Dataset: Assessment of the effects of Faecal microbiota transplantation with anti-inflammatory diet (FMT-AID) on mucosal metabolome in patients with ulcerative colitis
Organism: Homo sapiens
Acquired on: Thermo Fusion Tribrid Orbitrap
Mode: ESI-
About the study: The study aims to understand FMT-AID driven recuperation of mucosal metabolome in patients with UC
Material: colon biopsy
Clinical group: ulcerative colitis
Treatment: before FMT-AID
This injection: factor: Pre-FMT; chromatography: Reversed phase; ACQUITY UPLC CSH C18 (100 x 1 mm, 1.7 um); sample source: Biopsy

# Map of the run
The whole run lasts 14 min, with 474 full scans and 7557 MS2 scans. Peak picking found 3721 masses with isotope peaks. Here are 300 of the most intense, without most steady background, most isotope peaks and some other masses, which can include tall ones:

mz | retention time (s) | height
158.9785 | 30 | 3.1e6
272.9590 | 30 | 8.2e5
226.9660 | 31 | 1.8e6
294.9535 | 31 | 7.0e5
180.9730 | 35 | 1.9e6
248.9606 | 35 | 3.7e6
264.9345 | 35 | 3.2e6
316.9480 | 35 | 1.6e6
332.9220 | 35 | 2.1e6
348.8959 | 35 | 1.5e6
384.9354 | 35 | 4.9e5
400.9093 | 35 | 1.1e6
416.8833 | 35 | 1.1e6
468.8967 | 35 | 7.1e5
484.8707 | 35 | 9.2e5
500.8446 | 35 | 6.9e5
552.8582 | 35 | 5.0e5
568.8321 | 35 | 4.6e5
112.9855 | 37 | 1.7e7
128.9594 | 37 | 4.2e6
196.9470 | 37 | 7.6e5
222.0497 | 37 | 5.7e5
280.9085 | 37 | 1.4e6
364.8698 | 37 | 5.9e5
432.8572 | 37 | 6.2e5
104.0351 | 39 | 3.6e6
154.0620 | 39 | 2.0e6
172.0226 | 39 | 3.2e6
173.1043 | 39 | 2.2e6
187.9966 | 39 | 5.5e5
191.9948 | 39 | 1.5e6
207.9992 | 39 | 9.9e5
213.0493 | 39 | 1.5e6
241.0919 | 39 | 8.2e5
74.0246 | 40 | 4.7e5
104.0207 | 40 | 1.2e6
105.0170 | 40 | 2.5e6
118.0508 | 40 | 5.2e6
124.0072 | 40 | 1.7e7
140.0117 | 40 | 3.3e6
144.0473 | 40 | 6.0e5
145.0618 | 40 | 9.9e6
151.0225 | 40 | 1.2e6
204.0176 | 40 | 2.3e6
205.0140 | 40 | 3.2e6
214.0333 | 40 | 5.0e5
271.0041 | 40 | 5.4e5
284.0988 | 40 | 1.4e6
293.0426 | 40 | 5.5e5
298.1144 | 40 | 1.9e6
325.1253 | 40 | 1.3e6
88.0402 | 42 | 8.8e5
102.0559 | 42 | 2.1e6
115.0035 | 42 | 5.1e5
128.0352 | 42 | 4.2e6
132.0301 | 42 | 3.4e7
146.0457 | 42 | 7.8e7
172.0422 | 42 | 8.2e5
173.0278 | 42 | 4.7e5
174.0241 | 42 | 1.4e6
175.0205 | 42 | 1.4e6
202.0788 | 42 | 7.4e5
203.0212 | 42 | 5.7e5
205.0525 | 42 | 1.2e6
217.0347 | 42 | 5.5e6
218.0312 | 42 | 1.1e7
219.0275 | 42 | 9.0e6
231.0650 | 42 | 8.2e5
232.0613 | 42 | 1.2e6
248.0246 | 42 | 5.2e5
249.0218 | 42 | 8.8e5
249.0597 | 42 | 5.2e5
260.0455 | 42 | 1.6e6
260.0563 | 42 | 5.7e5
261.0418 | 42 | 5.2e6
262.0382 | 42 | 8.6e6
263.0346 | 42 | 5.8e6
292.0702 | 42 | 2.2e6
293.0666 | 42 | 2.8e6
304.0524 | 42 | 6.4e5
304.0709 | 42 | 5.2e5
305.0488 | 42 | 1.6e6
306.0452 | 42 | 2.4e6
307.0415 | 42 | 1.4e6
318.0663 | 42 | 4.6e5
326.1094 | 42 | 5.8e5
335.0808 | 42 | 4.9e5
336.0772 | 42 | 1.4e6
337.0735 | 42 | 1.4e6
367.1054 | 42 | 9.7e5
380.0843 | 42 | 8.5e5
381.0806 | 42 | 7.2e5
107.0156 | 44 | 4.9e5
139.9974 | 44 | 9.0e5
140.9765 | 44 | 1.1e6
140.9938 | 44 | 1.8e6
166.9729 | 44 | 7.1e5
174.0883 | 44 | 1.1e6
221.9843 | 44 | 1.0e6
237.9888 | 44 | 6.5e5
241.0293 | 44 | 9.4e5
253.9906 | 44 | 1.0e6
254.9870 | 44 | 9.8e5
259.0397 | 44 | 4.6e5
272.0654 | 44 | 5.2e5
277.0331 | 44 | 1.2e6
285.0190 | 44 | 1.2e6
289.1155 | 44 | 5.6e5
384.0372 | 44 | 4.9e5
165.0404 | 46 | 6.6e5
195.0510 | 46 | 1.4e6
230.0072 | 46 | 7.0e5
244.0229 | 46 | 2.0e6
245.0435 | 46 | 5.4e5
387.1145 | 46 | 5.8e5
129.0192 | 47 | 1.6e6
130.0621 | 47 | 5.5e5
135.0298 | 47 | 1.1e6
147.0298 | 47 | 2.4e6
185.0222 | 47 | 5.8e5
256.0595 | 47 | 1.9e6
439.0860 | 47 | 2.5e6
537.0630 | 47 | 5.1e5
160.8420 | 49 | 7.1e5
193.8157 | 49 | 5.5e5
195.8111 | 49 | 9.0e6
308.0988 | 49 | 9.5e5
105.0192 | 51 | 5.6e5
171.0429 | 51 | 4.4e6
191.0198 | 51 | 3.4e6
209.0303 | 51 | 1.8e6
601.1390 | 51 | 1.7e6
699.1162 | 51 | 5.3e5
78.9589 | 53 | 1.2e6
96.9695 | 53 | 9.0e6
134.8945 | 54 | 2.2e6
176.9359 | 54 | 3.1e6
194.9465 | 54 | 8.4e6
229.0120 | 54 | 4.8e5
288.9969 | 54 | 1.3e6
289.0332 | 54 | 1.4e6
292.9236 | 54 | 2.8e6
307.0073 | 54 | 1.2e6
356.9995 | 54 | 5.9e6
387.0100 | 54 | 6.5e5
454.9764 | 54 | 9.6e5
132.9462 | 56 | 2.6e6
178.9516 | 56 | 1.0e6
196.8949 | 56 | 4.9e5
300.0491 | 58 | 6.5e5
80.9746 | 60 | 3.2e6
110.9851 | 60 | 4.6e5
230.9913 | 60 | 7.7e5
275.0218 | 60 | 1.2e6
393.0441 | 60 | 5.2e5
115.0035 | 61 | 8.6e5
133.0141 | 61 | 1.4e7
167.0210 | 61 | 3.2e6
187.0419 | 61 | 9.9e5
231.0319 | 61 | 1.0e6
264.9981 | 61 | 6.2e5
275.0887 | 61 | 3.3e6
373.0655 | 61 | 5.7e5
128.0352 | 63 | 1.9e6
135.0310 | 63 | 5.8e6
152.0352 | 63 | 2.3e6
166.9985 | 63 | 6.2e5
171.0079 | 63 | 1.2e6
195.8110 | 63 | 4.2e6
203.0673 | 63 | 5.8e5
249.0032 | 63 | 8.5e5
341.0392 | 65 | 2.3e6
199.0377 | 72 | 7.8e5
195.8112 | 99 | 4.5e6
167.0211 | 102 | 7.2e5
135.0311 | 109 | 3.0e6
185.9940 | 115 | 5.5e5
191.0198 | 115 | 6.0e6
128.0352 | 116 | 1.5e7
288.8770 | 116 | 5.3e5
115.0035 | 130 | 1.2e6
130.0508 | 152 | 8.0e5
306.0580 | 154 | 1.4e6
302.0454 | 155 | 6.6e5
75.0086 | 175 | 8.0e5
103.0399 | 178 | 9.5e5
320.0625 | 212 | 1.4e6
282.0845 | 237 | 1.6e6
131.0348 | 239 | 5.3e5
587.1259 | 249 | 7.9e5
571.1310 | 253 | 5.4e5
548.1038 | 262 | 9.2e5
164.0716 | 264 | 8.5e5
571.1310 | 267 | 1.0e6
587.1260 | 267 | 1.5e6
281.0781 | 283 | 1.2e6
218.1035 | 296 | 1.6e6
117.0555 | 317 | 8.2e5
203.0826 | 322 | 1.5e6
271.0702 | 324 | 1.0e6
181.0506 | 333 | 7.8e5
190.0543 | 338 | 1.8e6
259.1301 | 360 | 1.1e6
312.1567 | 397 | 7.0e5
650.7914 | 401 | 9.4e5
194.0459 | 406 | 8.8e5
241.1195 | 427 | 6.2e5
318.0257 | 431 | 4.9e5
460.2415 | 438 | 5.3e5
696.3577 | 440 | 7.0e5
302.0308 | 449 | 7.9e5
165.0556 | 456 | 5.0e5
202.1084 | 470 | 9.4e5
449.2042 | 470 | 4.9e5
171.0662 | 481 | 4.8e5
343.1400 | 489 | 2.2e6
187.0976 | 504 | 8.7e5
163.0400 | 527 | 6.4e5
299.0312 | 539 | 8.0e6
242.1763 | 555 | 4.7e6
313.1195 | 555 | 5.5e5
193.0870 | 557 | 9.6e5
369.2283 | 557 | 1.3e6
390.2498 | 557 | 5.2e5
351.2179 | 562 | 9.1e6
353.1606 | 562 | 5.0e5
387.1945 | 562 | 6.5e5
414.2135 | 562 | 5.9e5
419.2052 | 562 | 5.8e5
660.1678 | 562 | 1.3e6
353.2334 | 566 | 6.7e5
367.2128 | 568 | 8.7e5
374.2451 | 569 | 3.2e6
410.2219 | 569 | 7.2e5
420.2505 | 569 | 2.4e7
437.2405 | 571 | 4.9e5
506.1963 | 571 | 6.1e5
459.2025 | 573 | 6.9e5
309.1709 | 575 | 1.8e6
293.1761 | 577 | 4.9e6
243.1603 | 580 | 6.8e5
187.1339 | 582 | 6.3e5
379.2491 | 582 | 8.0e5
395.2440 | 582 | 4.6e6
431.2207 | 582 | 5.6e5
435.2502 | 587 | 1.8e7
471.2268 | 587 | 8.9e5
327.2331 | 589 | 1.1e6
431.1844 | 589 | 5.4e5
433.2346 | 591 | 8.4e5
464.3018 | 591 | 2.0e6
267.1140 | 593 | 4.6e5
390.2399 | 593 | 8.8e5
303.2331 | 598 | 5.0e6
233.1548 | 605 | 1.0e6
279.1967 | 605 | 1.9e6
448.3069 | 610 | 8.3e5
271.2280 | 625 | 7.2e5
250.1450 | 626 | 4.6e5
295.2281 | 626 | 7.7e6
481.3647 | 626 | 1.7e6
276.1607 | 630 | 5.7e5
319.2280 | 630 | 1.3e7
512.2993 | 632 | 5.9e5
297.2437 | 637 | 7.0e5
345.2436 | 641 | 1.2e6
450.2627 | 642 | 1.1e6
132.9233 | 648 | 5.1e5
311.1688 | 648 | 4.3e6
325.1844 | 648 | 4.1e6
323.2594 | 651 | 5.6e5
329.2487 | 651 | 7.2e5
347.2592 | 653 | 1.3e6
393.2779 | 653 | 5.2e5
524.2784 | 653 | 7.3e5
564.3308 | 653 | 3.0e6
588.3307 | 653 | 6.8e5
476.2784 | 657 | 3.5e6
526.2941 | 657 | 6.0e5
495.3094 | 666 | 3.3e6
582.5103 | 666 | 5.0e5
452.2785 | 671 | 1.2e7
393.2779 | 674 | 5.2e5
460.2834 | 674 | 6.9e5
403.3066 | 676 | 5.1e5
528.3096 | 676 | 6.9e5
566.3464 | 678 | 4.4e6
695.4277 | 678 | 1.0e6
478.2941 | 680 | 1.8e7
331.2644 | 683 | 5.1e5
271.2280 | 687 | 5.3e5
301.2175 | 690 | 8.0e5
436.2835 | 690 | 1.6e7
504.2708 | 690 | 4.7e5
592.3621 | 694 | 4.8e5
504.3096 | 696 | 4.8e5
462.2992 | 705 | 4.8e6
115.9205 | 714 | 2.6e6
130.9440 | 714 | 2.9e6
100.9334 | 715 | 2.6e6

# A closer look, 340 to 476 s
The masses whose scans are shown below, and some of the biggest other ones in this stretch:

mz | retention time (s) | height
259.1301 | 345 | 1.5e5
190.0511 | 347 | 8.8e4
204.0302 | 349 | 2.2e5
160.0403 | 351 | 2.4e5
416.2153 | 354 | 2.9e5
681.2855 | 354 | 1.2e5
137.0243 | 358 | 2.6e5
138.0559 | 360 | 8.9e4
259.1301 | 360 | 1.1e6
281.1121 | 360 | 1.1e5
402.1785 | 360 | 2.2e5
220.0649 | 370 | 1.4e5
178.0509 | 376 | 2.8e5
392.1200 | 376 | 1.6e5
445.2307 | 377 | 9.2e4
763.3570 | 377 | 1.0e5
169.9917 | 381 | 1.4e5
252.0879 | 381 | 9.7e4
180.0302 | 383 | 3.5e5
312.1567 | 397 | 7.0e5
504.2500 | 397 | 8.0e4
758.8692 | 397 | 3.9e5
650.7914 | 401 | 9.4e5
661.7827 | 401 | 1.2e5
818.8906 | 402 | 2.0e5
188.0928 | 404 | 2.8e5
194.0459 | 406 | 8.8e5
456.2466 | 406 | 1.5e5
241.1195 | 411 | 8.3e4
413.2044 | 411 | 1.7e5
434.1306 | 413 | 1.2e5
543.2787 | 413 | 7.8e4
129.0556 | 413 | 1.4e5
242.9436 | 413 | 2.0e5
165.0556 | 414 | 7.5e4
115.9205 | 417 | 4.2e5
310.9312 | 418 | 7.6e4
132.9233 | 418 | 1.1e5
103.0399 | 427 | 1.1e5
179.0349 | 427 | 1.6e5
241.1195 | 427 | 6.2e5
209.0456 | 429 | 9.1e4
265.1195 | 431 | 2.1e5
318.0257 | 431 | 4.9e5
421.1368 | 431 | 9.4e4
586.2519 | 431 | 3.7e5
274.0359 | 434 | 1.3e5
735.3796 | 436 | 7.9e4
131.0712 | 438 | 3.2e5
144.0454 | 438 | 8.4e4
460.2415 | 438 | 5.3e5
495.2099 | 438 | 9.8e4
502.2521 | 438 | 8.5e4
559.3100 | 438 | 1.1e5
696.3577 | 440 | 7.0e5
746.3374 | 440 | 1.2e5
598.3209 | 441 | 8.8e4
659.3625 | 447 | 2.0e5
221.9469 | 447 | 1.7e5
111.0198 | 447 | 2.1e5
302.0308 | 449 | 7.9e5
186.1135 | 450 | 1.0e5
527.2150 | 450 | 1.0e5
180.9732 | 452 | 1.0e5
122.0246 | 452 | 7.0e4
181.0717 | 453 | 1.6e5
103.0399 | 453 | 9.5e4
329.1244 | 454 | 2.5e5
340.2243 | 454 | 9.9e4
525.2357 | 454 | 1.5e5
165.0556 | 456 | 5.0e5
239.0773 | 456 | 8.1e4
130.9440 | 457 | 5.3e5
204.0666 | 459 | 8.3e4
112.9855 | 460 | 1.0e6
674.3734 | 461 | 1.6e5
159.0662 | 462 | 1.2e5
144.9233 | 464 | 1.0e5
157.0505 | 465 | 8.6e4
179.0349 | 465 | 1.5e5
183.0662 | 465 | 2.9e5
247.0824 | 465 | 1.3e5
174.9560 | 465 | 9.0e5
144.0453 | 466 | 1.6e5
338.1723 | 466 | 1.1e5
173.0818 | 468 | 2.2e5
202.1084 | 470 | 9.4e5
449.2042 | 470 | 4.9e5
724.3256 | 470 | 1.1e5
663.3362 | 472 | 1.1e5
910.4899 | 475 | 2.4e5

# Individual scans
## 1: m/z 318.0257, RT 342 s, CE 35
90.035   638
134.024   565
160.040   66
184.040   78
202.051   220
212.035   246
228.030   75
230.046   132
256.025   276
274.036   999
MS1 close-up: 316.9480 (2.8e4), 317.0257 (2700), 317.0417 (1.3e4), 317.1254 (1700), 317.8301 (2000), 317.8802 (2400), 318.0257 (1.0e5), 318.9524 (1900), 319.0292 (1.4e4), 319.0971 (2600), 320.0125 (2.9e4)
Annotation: C14H8NO8-; most likely C14H9NO8 as [M-H]-. No structure assigned.
Fragment ions: m/z 274.036 C13H8NO6-; m/z 230.046 C12H8NO4-; m/z 202.051 C11H8NO3-; m/z 184.040 C11H6NO2-; m/z 134.024 C7H4NO2-; m/z 90.035 C6H4N-

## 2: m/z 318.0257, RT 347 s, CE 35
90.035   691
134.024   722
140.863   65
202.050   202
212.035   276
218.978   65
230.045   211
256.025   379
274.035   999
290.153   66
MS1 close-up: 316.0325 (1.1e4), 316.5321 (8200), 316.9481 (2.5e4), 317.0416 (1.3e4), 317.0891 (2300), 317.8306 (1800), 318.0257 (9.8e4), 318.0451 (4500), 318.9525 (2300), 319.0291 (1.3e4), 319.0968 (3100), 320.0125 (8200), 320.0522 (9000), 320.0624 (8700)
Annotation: C14H8NO8-; most likely C14H9NO8 as [M-H]-. No structure assigned.
Fragment ions: m/z 274.035 C13H8NO6-; m/z 230.045 C12H8NO4-; m/z 202.050 C11H8NO3-; m/z 134.024 C7H4NO2-; m/z 90.035 C6H4N-

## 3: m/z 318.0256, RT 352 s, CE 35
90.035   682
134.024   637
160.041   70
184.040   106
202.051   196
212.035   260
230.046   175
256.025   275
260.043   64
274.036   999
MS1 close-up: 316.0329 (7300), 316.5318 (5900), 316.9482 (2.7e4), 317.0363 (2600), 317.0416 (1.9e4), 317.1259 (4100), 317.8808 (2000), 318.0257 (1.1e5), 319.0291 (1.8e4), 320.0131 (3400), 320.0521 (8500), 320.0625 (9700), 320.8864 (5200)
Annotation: C14H8NO8-; most likely C14H9NO8 as [M-H]-. No structure assigned.
Fragment ions: m/z 274.036 C13H8NO6-; m/z 230.046 C12H8NO4-; m/z 202.051 C11H8NO3-; m/z 184.040 C11H6NO2-; m/z 134.024 C7H4NO2-; m/z 90.035 C6H4N-

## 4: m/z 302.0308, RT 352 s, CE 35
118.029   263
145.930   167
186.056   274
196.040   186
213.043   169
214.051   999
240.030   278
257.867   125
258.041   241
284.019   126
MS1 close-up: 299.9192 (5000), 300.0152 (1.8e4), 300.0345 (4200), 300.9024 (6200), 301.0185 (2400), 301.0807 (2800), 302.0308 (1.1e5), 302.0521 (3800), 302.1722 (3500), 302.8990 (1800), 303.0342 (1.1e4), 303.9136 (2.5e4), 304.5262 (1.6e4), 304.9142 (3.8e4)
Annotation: C14H8NO7-; most likely C14H9NO7 as [M-H]-. No structure assigned.
Fragment ions: m/z 258.041 C13H8NO5-; m/z 214.051 C12H8NO3-; m/z 213.043 C12H7NO3-•; m/z 186.056 C11H8NO2-; m/z 118.029 C7H4NO-

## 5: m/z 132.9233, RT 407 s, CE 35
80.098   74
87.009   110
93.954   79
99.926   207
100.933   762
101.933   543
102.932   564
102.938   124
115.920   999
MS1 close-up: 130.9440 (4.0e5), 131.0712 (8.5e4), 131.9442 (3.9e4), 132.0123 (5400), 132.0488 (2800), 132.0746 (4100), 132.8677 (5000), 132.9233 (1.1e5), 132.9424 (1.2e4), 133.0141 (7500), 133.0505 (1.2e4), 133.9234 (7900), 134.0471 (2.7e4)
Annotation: Likely inorganic or metal-containing ion.

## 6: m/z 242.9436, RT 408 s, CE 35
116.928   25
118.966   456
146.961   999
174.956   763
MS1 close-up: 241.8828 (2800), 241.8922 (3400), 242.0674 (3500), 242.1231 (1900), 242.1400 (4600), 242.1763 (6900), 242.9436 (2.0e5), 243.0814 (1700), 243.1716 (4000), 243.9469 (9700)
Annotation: Likely inorganic or metal-containing ion. A better scan would help confirm this.

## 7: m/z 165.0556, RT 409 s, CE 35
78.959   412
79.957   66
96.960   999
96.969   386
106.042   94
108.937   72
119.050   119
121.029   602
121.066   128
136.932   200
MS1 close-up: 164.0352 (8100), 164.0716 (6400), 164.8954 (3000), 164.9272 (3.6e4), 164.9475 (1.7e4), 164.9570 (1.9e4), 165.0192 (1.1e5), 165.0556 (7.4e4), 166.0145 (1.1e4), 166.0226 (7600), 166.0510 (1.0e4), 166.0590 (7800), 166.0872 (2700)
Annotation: Ion formula C9H9O3-; adduct and structure open. Some main peaks are unassigned, so the spectrum may be mixed. The spectrum may be mixed.

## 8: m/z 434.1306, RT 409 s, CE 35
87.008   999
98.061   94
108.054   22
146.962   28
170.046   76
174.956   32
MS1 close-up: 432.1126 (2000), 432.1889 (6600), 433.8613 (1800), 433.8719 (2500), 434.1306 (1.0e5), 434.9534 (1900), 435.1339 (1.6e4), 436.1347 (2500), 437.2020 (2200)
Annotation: Best ion formula, uncertain: C17H24NO12-.
Candidates for C17H25NO12 [M-H]-, with the chance of each: CC(=O)NC1C(O)CC(O)(C(=O)O)OC1C(OC(C)=O)C(COC(C)=O)OC(C)=O 33%; other 67%
Fragment ions: m/z 170.046 C7H8NO4-; m/z 98.061 C5H8NO-; m/z 87.008 C3H3O3-

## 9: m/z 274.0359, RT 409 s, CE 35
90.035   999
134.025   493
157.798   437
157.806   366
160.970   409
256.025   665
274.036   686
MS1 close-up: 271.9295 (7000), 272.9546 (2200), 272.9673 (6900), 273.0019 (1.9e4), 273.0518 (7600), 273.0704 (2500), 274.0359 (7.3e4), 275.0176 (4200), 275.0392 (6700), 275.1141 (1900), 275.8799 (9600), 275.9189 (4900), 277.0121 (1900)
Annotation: This mass peaks at the same time as that of scan 1, whose fragments include this mass, so it may be a piece formed before the scan. Going by this scan only: C13H8NO6-; most likely C13H9NO6 as [M-H]-. No structure assigned. Likely class: Benzene and substituted derivatives. A better scan would help confirm this.
Candidates for C13H9NO6 [M-H]-, with the chance of each: 2-hydroxy-4-[(6-oxopyran-3-carbonyl)amino]benzoic acid, O=C(Nc1ccc(C(=O)O)c(O)c1)c1ccc(=O)oc1 37%; 4-hydroxy-3-[(6-oxopyran-3-carbonyl)amino]benzoic acid, O=C(O)c1ccc(O)c(NC(=O)c2ccc(=O)oc2)c1 8%; 2-hydroxy-3-[(6-oxopyran-3-carbonyl)amino]benzoic acid, O=C(Nc1cccc(C(=O)O)c1O)c1ccc(=O)oc1 4%; 2-hydroxy-5-[(6-oxopyran-3-carbonyl)amino]benzoic acid, O=C(Nc1ccc(O)c(C(=O)O)c1)c1ccc(=O)oc1 4%; other 47%
Fragment ions: m/z 274.036 C13H8NO6- (precursor); m/z 134.025 C7H4NO2-; m/z 90.035 C6H4N-

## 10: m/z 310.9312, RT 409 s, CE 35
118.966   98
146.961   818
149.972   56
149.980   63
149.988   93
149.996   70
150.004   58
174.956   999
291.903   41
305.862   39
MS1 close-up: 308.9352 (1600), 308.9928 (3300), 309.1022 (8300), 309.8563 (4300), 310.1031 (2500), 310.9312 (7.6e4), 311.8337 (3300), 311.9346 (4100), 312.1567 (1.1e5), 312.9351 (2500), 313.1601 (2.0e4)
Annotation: Likely inorganic or metal-containing ion.

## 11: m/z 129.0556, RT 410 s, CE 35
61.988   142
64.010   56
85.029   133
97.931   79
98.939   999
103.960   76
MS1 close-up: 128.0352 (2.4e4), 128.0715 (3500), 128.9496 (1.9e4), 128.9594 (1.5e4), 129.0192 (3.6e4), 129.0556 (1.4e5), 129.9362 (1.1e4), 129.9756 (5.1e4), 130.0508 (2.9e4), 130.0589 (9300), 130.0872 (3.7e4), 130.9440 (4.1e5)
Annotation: Best ion formula, uncertain: C6H9O3-. A better scan would help confirm this. Some main peaks are unassigned, so the spectrum may be mixed.

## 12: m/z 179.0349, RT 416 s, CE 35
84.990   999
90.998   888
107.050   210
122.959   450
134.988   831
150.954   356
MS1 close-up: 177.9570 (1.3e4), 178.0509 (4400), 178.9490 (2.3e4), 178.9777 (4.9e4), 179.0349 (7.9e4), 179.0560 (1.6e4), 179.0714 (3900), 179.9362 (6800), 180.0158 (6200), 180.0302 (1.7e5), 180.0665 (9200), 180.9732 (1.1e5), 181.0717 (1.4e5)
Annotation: Best ion formula, uncertain: C9H7O4-. Some main peaks are unassigned, so the spectrum may be mixed. The spectrum may be mixed.

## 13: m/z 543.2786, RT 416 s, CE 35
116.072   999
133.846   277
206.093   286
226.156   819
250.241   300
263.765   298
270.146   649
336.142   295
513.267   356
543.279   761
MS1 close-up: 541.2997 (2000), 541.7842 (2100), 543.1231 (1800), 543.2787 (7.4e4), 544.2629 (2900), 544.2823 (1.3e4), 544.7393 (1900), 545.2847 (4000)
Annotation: Precursor loses CH2O to 513.267.

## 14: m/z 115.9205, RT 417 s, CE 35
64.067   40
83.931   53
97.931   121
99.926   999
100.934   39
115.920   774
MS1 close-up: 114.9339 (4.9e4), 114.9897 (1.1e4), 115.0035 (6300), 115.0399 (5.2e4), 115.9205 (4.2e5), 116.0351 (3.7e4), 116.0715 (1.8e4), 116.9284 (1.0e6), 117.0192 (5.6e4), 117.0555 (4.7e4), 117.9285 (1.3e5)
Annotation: Likely inorganic or metal-containing ion.

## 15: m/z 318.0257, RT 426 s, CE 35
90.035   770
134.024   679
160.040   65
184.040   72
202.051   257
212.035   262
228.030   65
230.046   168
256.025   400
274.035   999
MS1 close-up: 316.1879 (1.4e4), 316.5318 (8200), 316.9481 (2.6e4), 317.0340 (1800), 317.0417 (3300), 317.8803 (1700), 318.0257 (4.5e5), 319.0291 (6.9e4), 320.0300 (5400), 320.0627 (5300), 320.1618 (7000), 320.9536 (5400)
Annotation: C14H8NO8-; most likely C14H9NO8 as [M-H]-. No structure assigned.
Fragment ions: m/z 274.035 C13H8NO6-; m/z 230.046 C12H8NO4-; m/z 202.051 C11H8NO3-; m/z 184.040 C11H6NO2-; m/z 134.024 C7H4NO2-; m/z 90.035 C6H4N-

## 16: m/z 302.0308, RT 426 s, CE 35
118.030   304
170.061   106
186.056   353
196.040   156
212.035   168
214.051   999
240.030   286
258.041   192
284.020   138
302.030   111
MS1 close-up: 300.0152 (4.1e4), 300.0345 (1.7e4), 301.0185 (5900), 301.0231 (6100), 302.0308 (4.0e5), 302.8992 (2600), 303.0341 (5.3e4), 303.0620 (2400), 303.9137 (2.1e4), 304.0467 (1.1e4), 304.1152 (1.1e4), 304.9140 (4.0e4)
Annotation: C14H8NO7-; most likely C14H9NO7 as [M-H]-. No structure assigned.
Fragment ions: m/z 302.030 C14H8NO7- (precursor); m/z 258.041 C13H8NO5-; m/z 214.051 C12H8NO3-; m/z 186.056 C11H8NO2-; m/z 170.061 C11H8NO-; m/z 118.030 C7H4NO-

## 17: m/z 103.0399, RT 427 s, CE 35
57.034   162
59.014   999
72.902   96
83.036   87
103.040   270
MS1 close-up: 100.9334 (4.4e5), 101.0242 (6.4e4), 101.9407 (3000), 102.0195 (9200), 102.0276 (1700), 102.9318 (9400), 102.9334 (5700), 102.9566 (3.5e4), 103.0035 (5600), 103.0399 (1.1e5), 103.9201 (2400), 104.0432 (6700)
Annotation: Ion formula C4H7O3-; adduct and structure open.
Fragment ions: m/z 103.040 C4H7O3- (precursor); m/z 59.014 C2H3O2-; m/z 57.034 C3H5O-

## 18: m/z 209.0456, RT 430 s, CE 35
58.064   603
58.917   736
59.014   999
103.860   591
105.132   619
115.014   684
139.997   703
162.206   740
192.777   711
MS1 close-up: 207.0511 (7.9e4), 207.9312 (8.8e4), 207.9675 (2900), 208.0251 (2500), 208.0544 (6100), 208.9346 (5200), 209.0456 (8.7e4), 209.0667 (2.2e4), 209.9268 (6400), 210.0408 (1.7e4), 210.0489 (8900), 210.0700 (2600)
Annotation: Best ion formula, uncertain: C10H9O5-. Some main peaks are unassigned, so the spectrum may be mixed.

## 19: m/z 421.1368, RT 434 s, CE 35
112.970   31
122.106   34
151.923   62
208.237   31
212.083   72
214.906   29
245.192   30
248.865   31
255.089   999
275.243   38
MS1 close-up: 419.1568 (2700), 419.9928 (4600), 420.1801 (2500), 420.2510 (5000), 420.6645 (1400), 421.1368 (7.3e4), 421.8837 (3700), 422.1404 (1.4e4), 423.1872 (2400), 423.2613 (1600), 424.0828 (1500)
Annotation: Ranked ion formulas (unconfirmed): C18H21N4O8-, score 0.50.

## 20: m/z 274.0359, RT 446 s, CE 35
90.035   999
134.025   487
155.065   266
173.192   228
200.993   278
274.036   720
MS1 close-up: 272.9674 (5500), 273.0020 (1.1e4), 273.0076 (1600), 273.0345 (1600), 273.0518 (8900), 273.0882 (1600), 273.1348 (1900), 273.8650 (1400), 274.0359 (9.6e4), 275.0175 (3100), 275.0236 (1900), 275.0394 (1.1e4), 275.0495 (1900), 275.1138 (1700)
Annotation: This mass peaks at the same time as that of scan 1, which has this ion among its fragments, so it may be a piece formed before the scan. From this scan alone: Best ion formula, uncertain: C13H8NO6-. A better scan would help confirm this.
Fragment ions: m/z 274.036 C13H8NO6- (precursor); m/z 134.025 C7H4NO2-; m/z 90.035 C6H4N-

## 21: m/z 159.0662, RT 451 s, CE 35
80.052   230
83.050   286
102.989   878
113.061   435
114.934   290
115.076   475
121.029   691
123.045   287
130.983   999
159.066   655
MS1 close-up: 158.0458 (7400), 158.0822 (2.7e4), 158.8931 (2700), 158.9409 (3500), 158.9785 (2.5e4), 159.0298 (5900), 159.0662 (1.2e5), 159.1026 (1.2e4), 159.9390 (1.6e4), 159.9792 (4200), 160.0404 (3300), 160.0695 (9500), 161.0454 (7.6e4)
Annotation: Ion formula C7H11O4-; adduct and structure open. Some main peaks are unassigned, so the spectrum may be mixed.

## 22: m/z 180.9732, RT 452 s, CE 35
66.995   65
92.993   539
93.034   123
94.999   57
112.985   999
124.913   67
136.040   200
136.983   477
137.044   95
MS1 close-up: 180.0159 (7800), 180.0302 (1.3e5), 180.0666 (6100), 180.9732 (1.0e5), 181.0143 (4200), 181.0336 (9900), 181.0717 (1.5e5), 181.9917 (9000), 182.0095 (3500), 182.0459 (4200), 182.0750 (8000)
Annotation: [M-H+HCOONa]- of C2HF3O2; best candidate, uncertain: Trifluoroacetic acid, O=C(O)C(F)(F)F. Another ion of the same compound would help confirm this. The spectrum may be mixed.
Fragment ions: m/z 136.983 C2HF3NaO2-; m/z 112.985 C2F3O2-

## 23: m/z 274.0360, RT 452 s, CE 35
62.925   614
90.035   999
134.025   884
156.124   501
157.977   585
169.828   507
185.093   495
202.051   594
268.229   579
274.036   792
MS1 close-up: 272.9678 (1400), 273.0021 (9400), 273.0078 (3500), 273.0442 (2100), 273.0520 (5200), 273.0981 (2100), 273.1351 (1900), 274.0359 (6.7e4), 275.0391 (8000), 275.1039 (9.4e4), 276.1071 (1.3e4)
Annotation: This mass peaks at the same time as that of scan 1, whose fragments include this mass, so it may be a piece formed before the scan. From this scan alone: Best ion formula, uncertain: C13H8NO6-. A better scan would help confirm this. Some main peaks are unassigned, so the spectrum may be mixed.

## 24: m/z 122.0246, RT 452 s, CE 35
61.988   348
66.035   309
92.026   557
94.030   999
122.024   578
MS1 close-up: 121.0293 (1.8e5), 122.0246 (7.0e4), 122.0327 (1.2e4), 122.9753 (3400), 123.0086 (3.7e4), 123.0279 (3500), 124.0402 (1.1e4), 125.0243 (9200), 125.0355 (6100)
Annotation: Best ion formula, uncertain: C6H4NO2-.
Fragment ions: m/z 122.024 C6H4NO2- (precursor); m/z 94.030 C5H4NO-; m/z 66.035 C4H4N-

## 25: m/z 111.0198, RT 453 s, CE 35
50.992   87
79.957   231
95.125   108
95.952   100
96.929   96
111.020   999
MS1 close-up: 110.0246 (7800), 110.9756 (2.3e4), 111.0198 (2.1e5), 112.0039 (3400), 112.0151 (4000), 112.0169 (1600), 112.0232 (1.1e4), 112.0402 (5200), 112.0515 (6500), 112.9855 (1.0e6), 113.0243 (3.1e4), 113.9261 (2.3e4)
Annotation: Likely inorganic or metal-containing ion.

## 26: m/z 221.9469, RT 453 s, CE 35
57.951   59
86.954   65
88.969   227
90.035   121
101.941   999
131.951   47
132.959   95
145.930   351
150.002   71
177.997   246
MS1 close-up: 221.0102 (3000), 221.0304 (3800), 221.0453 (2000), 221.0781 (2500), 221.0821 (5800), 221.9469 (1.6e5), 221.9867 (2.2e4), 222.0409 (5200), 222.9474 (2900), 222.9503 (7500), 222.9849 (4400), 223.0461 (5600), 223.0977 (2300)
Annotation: Likely inorganic or metal-containing ion.

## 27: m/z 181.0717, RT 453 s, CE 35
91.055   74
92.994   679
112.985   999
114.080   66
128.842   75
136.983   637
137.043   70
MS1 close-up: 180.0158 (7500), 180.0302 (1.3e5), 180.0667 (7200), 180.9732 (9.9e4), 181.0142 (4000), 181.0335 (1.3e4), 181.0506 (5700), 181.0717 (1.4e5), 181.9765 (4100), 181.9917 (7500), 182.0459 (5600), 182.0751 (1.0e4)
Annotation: Best ion formula, uncertain: C6H13O6-. Some main peaks are unassigned, so the spectrum may be mixed.

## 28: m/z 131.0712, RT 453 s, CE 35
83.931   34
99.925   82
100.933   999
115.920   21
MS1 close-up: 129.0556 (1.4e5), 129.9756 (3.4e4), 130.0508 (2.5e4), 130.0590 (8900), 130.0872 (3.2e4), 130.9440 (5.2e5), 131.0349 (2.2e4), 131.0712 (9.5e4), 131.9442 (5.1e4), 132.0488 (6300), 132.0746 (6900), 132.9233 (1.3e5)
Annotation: Likely inorganic or metal-containing ion. The spectrum may be mixed.

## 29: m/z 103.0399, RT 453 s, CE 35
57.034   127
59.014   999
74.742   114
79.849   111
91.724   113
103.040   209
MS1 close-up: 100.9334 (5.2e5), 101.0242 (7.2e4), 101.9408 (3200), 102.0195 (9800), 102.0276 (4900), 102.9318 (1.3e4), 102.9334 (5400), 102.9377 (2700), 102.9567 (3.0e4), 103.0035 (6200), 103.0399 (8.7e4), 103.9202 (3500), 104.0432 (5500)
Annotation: Ion formula C4H7O3-; adduct and structure open.
Fragment ions: m/z 103.040 C4H7O3- (precursor); m/z 59.014 C2H3O2-; m/z 57.034 C3H5O-

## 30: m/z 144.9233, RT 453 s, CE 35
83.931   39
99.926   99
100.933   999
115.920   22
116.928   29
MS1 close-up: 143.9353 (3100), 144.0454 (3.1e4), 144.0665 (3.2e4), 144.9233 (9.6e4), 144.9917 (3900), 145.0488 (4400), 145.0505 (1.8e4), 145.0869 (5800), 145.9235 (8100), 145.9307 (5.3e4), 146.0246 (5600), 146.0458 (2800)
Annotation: Likely inorganic or metal-containing ion.

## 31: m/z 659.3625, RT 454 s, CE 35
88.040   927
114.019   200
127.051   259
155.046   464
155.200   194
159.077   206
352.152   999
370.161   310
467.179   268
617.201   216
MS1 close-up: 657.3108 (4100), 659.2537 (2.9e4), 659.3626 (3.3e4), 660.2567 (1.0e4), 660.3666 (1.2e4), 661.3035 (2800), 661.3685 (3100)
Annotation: Unassigned.

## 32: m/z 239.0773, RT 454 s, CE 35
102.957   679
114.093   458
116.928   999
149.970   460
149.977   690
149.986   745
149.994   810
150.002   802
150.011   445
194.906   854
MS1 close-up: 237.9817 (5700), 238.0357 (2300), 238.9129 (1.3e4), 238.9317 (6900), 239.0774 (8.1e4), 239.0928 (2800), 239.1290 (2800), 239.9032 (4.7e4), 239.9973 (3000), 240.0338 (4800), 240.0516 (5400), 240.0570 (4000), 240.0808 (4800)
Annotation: Ion formula C8H15O8-; adduct and structure open. A better scan would help confirm this. Some main peaks are unassigned, so the spectrum may be mixed.

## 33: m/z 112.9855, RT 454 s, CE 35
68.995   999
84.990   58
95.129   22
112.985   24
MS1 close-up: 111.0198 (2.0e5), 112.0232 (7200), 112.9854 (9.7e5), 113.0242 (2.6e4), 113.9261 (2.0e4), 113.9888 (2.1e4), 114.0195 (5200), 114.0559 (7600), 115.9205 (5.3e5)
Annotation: [M-H]- of C2HF3O2, probably Trifluoroacetic acid, O=C(O)C(F)(F)F. Likely class: Carboxylic acids and derivatives.
Candidates for C2HF3O2 [M-H]-, with the chance of each: Trifluoroacetic acid, O=C(O)C(F)(F)F 77%; other 23%
Fragment ions: m/z 112.985 C2F3O2- (precursor); m/z 84.990 CF3O-; m/z 68.995 CF3-

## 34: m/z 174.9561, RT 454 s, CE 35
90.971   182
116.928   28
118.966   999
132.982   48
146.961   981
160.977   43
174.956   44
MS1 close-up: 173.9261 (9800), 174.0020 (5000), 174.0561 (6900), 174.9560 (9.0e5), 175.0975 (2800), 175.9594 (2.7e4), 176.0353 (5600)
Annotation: Likely calcium adduct ion: CaC3H3O6-.

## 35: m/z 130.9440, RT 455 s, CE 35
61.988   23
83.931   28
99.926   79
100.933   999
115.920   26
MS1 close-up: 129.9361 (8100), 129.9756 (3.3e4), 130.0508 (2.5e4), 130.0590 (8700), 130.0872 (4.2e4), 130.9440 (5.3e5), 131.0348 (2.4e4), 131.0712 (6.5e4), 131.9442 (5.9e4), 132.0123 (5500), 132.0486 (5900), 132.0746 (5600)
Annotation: Likely inorganic or metal-containing ion.

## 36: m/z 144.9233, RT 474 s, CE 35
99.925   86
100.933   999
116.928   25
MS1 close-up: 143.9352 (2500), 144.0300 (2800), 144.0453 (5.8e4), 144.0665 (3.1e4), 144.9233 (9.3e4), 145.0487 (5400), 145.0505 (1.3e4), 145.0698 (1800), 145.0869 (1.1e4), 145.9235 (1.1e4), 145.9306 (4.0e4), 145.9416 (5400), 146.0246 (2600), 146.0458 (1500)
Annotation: Likely inorganic or metal-containing ion.

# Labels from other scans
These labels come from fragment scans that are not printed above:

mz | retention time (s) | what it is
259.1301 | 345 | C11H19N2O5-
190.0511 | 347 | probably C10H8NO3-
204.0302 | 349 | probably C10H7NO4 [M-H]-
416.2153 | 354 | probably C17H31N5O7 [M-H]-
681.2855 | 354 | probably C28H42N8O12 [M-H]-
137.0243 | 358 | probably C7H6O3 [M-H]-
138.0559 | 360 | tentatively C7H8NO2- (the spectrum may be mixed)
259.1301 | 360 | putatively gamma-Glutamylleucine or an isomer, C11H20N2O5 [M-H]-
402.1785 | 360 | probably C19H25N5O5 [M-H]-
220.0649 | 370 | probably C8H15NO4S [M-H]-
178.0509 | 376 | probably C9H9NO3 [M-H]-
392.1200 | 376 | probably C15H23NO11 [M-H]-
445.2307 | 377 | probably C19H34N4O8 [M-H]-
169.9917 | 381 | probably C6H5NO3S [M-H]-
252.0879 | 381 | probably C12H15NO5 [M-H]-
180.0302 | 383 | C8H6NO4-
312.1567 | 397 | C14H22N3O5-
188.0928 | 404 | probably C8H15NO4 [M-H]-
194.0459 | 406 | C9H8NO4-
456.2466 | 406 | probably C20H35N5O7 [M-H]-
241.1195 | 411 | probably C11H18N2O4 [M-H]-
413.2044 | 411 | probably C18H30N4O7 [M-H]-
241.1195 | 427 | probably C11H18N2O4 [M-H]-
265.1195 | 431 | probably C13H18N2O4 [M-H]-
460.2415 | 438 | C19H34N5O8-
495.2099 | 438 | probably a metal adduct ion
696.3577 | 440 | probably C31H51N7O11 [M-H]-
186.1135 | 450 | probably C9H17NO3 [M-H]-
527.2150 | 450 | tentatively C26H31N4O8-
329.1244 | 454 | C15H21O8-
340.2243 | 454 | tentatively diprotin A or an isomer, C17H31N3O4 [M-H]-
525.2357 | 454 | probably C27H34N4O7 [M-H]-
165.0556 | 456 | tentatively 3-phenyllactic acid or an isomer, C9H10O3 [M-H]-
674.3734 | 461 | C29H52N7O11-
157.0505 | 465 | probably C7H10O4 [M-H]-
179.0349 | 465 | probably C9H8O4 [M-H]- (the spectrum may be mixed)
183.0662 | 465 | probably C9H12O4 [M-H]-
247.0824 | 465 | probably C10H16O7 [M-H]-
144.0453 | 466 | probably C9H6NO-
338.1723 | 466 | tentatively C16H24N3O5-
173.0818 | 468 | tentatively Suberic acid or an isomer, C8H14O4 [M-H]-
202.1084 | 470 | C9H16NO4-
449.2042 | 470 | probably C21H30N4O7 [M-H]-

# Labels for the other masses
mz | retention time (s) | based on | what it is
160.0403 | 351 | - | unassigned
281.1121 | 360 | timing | probably [M+Na-2H]- of the molecule that gives 259.1301 (putatively gamma-Glutamylleucine or an isomer)
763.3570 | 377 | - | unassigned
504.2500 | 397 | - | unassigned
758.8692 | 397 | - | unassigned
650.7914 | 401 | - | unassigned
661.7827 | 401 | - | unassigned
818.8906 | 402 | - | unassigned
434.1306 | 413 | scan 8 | tentatively C17H24NO12-
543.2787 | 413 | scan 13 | unassigned
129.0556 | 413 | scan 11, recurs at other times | tentatively C6H9O3- (the spectrum may be mixed) (perhaps background, or a peak's tail)
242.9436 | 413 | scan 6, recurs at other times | probably an inorganic or metal-containing ion (perhaps background, or a peak's tail)
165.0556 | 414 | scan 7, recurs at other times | probably C9H9O3- (the spectrum may be mixed) (perhaps background, or a peak's tail)
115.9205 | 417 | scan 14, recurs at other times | probably an inorganic or metal-containing ion (perhaps background, or a peak's tail)
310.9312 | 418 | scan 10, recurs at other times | probably an inorganic or metal-containing ion (perhaps background, or a peak's tail)
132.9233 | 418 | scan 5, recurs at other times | probably an inorganic or metal-containing ion (perhaps background, or a peak's tail)
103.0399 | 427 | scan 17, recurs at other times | C4H7O3- (perhaps background, or a peak's tail)
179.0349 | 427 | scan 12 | tentatively C9H7O4- (the spectrum may be mixed)
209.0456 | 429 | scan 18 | tentatively C10H9O5- (the spectrum may be mixed)
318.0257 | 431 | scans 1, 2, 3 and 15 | probably C14H9NO8 [M-H]-
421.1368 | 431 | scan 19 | unassigned
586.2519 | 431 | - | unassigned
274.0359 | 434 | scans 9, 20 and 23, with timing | C13H8NO6-, probably an in-source fragment of the molecule that gives 318.0257 (C14H9NO8)
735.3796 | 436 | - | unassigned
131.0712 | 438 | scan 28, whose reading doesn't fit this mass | unassigned
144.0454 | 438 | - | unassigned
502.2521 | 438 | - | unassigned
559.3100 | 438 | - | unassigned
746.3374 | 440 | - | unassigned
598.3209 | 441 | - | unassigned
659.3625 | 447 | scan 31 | unassigned
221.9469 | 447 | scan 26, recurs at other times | probably an inorganic or metal-containing ion (perhaps background, or a peak's tail)
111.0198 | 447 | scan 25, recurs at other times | probably an inorganic or metal-containing ion (perhaps background, or a peak's tail)
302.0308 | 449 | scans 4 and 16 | probably C14H9NO7 [M-H]-
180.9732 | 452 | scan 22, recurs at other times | tentatively Trifluoroacetic acid, C2HF3O2 [M-H+HCOONa]- (the spectrum may be mixed), usually a lab contaminant (perhaps background, or a peak's tail)
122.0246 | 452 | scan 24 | tentatively C6H4NO2-
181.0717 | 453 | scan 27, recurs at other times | tentatively C6H13O6- (the spectrum may be mixed) (perhaps background, or a peak's tail)
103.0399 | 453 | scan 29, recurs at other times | C4H7O3- (perhaps background, or a peak's tail)
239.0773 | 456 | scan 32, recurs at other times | probably C8H15O8- (the spectrum may be mixed) (perhaps background, or a peak's tail)
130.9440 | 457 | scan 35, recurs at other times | probably an inorganic or metal-containing ion (perhaps background, or a peak's tail)
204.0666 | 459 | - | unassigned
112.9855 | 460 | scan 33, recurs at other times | likely Trifluoroacetic acid, C2HF3O2 [M-H]-, usually a lab contaminant (perhaps background, or a peak's tail)
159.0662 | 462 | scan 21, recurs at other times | probably C7H11O4- (the spectrum may be mixed) (perhaps background, or a peak's tail)
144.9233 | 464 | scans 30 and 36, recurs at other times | probably an inorganic or metal-containing ion (perhaps background, or a peak's tail)
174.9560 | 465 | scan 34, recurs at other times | probably a calcium adduct ion (perhaps background, or a peak's tail)
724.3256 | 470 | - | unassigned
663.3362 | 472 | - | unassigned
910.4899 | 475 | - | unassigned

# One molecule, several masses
- At 360 s, 2 masses probably come from one molecule, putatively gamma-Glutamylleucine or an isomer (C11H20N2O5): 259.1301 [M-H]- and 281.1121 [M+Na-2H]-.
- At 431 s, 2 masses probably come from one molecule, C14H9NO8: 318.0257 [M-H]- and 274.0359 fragment.